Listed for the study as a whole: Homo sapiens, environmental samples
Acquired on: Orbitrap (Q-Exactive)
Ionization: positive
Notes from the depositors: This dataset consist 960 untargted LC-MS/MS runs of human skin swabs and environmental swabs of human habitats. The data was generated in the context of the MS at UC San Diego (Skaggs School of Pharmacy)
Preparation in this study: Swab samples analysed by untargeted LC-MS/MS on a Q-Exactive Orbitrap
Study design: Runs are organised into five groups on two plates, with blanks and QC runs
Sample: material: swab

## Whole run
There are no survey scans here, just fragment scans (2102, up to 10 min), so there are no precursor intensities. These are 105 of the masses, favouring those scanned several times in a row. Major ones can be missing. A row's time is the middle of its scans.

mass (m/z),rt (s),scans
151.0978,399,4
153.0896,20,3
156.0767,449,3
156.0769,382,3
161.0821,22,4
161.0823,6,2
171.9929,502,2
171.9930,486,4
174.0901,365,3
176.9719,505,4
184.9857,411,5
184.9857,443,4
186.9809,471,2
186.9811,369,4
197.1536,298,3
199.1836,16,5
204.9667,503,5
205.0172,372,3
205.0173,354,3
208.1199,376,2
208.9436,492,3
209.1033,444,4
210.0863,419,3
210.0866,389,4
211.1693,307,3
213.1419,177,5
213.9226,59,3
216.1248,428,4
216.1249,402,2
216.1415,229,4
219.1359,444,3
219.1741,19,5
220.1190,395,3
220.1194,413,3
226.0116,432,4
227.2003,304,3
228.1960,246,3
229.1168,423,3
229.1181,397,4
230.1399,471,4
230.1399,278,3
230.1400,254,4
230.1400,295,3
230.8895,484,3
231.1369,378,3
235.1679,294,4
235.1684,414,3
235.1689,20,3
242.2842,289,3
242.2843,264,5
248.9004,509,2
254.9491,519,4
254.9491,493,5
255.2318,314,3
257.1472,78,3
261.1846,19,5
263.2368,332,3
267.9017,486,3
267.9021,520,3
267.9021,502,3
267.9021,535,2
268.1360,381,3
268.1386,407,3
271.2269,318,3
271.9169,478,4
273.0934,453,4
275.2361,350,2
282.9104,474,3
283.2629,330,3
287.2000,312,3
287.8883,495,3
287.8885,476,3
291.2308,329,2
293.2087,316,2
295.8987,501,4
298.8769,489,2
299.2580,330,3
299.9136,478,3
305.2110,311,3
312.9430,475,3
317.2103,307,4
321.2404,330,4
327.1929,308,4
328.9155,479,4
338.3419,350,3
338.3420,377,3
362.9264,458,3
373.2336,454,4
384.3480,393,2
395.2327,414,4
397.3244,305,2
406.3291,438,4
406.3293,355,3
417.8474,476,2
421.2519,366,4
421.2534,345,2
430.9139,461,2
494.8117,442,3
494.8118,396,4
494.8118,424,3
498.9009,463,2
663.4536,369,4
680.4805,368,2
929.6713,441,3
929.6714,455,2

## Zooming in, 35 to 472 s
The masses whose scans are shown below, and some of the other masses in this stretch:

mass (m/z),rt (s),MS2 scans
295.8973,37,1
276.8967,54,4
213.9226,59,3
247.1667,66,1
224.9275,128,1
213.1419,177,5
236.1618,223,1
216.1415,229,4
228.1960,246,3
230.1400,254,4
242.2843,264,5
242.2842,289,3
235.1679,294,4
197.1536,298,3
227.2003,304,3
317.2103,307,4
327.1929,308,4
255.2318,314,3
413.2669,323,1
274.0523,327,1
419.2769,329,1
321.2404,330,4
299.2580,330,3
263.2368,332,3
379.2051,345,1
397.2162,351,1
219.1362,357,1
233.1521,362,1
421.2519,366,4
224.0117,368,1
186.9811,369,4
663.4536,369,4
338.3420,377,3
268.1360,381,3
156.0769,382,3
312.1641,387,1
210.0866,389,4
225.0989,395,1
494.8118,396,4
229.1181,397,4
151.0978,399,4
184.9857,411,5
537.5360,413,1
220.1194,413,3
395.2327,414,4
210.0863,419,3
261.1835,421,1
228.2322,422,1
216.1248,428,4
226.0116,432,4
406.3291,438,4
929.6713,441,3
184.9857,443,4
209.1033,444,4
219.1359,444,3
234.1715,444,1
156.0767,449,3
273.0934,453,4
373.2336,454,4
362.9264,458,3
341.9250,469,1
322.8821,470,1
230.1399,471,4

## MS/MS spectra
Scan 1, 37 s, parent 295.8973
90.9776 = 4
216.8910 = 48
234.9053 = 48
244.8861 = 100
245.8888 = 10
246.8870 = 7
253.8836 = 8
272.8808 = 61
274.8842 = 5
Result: Likely inorganic or metal-containing ion.

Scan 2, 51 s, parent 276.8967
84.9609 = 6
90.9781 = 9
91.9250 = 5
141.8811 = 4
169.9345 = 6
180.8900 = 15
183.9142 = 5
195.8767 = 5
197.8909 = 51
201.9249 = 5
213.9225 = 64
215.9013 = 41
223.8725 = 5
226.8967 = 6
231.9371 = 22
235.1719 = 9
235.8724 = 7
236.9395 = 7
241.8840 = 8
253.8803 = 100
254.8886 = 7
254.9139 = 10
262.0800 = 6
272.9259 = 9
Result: Likely inorganic or metal-containing ion.

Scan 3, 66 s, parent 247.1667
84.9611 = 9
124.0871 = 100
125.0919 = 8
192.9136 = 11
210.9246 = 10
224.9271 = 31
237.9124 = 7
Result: Tentative composition C12H19N6+.

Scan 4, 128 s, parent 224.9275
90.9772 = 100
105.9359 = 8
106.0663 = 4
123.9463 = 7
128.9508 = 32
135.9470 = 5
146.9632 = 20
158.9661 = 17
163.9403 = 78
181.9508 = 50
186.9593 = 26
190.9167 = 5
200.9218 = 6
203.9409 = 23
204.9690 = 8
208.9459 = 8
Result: Likely inorganic or metal-containing ion.

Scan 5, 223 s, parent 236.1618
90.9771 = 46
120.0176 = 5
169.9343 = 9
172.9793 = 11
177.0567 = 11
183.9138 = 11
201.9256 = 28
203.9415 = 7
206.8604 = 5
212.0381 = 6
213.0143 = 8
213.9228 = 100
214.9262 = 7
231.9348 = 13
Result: Likely inorganic or metal-containing ion.

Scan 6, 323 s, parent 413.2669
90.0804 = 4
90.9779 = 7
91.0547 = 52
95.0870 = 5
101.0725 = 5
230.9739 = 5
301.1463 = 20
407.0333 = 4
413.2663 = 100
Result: Composition C24H38NaO4+; not identified further. Likely class: Benzene and substituted derivatives. This scan alone may not settle the call.

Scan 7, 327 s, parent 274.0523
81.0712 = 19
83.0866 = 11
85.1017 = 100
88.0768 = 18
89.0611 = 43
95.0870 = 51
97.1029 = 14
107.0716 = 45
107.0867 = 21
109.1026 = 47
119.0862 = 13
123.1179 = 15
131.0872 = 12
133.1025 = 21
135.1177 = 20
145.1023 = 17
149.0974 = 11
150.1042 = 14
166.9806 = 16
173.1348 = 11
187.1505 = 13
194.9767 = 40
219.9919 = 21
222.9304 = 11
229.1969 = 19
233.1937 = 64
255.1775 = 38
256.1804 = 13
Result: No confident formula. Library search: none.

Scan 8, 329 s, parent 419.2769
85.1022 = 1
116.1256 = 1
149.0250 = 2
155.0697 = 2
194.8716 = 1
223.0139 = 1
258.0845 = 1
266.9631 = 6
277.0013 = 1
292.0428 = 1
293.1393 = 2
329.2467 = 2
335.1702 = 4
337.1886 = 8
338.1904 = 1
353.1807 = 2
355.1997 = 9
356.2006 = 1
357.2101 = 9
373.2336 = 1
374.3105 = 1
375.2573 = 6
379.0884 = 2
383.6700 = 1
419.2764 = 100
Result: Composition C23H40NaO5+; not identified further. Another ion of the same compound would help confirm this.

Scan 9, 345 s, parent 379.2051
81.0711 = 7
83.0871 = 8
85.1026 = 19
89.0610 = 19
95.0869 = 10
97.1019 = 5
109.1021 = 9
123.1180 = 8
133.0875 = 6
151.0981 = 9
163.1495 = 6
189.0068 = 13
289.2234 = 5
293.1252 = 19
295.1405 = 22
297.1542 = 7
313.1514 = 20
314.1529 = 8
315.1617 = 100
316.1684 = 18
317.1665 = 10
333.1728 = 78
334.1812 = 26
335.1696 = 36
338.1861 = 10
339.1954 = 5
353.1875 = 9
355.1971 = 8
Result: Fragments with one fitting formula: 123.1180 C9H15+, 109.1021 C8H13+, 97.1019 C7H13+. No confident formula. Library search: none.

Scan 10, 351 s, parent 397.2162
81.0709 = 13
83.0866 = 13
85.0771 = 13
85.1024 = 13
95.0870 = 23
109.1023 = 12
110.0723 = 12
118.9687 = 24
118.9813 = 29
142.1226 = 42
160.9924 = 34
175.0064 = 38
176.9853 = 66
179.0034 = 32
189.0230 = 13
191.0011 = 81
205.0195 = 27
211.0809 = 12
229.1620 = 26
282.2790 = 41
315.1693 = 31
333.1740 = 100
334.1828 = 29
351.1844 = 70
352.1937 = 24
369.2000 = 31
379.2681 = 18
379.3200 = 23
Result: Fragments with one fitting formula: 109.1023 C8H13+, 85.0771 C4H9N2+, 81.0709 C6H9+. No confident formula. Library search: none.

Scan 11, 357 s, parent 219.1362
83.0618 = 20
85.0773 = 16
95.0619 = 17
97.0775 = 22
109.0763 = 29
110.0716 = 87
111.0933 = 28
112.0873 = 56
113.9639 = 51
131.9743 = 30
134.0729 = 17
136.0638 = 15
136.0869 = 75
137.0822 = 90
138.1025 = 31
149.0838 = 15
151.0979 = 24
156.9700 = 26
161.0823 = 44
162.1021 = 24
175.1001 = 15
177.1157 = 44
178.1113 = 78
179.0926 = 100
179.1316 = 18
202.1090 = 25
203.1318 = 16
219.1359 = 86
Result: Tentative composition C10H15N6+. Another ion of the same compound would help confirm this.

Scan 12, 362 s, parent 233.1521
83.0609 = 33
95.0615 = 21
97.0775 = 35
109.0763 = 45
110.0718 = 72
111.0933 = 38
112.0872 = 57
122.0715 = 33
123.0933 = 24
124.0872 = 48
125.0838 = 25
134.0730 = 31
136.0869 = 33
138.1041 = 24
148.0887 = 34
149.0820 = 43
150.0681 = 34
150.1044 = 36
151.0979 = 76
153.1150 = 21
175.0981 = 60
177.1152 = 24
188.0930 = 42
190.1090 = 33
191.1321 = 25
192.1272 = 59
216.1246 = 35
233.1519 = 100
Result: Tentative composition C11H17N6+. This spectrum alone may not be enough to confirm it.

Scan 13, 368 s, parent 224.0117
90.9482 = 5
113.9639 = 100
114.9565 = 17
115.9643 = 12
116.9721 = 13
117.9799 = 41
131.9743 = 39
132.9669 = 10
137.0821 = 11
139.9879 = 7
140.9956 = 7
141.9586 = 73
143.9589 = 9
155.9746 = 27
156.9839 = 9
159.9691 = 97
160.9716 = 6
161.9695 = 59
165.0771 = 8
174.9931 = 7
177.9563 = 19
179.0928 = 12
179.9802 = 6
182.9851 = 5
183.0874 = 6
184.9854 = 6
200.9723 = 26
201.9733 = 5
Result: Likely inorganic or metal-containing ion.

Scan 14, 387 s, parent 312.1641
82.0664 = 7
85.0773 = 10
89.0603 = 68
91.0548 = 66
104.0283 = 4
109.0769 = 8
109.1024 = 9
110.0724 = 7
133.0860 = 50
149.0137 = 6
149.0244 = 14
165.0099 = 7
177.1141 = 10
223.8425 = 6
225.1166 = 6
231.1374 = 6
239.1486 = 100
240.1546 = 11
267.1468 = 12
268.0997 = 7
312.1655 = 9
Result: Fragments with one fitting formula: 109.0769 C6H9N2+, 91.0548 C7H7+, 89.0603 C4H9O2+. Possible markers: 91.0548 (benzyl or tropylium), 89.0603 (polyethylene glycol unit). Formula candidates: C12H26NO8+ 0.20. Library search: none.

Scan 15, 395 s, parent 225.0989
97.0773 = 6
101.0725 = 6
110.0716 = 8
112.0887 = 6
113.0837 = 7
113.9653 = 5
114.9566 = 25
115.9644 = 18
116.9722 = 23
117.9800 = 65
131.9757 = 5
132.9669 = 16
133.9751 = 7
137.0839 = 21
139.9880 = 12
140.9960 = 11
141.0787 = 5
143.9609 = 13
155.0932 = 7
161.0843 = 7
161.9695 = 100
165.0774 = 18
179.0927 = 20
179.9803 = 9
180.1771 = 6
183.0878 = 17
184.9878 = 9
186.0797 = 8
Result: Neutral losses: C2H4O2 to 165.0774. Tentative composition C9H13N4O3+. This spectrum alone may not be enough to confirm it. Much of the strong signal is not assigned to this ion.

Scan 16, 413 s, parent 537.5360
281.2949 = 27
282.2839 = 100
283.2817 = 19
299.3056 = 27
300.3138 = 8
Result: Tentative composition C34H69N2O2+. This spectrum alone may not be enough to confirm it. Much of the strong signal is not assigned to this ion.

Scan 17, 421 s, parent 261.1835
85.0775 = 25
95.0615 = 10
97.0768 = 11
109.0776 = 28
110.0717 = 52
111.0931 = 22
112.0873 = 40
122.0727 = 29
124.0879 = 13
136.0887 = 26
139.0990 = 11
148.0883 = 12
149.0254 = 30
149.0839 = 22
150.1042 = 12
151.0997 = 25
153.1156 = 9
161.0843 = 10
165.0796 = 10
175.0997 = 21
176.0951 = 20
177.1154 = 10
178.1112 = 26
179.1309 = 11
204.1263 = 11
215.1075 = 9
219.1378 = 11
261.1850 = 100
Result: Neutral losses: C3H6 to 219.1378. Fragments with one fitting formula: 112.0873 C5H10N3+, 110.0717 C5H8N3+, 97.0768 C5H9N2+. Possible markers: 110.0717 (histidine immonium). No confident formula. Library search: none.

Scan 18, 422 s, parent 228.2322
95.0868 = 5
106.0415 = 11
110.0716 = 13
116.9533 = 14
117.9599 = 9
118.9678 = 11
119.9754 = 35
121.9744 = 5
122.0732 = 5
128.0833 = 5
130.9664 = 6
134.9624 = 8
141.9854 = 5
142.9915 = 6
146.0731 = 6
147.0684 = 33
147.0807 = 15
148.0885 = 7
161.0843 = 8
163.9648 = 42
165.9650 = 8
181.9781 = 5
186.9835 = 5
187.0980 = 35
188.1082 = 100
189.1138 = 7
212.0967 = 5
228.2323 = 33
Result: Tentative composition C14H30NO+. This spectrum alone may not be enough to confirm it. Much of the strong signal is not assigned to this ion.

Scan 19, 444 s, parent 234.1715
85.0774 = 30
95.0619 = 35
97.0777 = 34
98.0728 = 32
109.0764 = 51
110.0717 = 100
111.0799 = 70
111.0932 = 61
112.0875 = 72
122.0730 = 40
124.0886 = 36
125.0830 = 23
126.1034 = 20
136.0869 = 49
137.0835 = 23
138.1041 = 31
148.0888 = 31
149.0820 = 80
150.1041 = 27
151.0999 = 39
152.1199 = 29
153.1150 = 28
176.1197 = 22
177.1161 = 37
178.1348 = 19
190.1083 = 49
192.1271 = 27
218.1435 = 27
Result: Fragments with one fitting formula: 136.0869 C7H10N3+, 110.0717 C5H8N3+, 109.0764 C6H9N2+. Possible markers: 110.0717 (histidine immonium). No confident formula. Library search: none.

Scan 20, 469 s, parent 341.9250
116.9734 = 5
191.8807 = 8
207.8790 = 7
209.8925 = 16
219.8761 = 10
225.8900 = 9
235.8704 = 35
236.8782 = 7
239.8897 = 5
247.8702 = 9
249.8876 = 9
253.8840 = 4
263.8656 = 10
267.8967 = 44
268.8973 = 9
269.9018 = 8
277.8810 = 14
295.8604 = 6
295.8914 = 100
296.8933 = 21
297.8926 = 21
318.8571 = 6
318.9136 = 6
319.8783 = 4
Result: Likely inorganic or metal-containing ion.

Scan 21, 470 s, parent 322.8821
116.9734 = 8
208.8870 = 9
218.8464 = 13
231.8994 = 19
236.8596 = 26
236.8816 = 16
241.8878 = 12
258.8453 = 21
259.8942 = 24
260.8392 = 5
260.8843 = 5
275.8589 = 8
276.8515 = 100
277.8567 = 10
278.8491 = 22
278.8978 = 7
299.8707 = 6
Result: Likely inorganic or metal-containing ion.

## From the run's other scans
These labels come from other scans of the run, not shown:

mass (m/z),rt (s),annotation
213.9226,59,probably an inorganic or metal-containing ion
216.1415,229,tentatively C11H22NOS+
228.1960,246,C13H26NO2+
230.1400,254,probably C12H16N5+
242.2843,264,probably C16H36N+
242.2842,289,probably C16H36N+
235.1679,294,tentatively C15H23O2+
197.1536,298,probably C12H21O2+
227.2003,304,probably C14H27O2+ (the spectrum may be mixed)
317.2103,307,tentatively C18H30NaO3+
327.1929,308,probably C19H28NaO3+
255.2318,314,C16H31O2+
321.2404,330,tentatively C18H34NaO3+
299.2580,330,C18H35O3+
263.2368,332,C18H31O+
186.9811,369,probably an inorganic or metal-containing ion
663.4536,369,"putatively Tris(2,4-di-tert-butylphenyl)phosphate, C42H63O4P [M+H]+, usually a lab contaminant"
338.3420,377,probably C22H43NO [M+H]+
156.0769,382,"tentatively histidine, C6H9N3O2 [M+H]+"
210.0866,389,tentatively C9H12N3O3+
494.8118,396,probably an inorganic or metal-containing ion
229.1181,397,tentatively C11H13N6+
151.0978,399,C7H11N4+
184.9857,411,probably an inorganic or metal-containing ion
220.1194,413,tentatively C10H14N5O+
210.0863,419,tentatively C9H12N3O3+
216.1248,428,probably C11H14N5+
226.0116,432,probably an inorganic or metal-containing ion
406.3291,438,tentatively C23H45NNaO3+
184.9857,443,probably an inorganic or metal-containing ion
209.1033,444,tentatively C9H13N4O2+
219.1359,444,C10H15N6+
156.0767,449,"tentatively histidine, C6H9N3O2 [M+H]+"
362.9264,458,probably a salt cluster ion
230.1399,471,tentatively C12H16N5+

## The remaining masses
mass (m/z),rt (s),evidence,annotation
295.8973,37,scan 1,probably an inorganic or metal-containing ion
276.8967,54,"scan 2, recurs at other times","probably an inorganic or metal-containing ion (perhaps background, or a peak's tail)"
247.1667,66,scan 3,tentatively C12H19N6+
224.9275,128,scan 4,probably an inorganic or metal-containing ion
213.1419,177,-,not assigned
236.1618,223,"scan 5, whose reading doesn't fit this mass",not assigned
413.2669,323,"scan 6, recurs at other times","probably C24H38NaO4+ (perhaps background, or a peak's tail)"
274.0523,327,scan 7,not assigned
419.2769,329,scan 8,probably C23H40NaO5+
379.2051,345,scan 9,not assigned
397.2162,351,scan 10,not assigned
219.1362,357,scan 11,tentatively C10H15N6+
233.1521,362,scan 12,tentatively C11H17N6+
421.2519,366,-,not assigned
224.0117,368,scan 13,probably an inorganic or metal-containing ion
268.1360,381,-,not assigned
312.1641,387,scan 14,not assigned
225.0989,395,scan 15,tentatively C9H13N4O3+ (the spectrum may be mixed)
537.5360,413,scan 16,tentatively C34H69N2O2+ (the spectrum may be mixed)
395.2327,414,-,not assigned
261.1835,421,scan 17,not assigned
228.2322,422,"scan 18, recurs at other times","tentatively C14H30NO+ (the spectrum may be mixed) (perhaps background, or a peak's tail)"
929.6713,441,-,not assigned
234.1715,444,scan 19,not assigned
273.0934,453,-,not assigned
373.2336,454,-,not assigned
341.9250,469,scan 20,probably an inorganic or metal-containing ion
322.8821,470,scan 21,probably an inorganic or metal-containing ion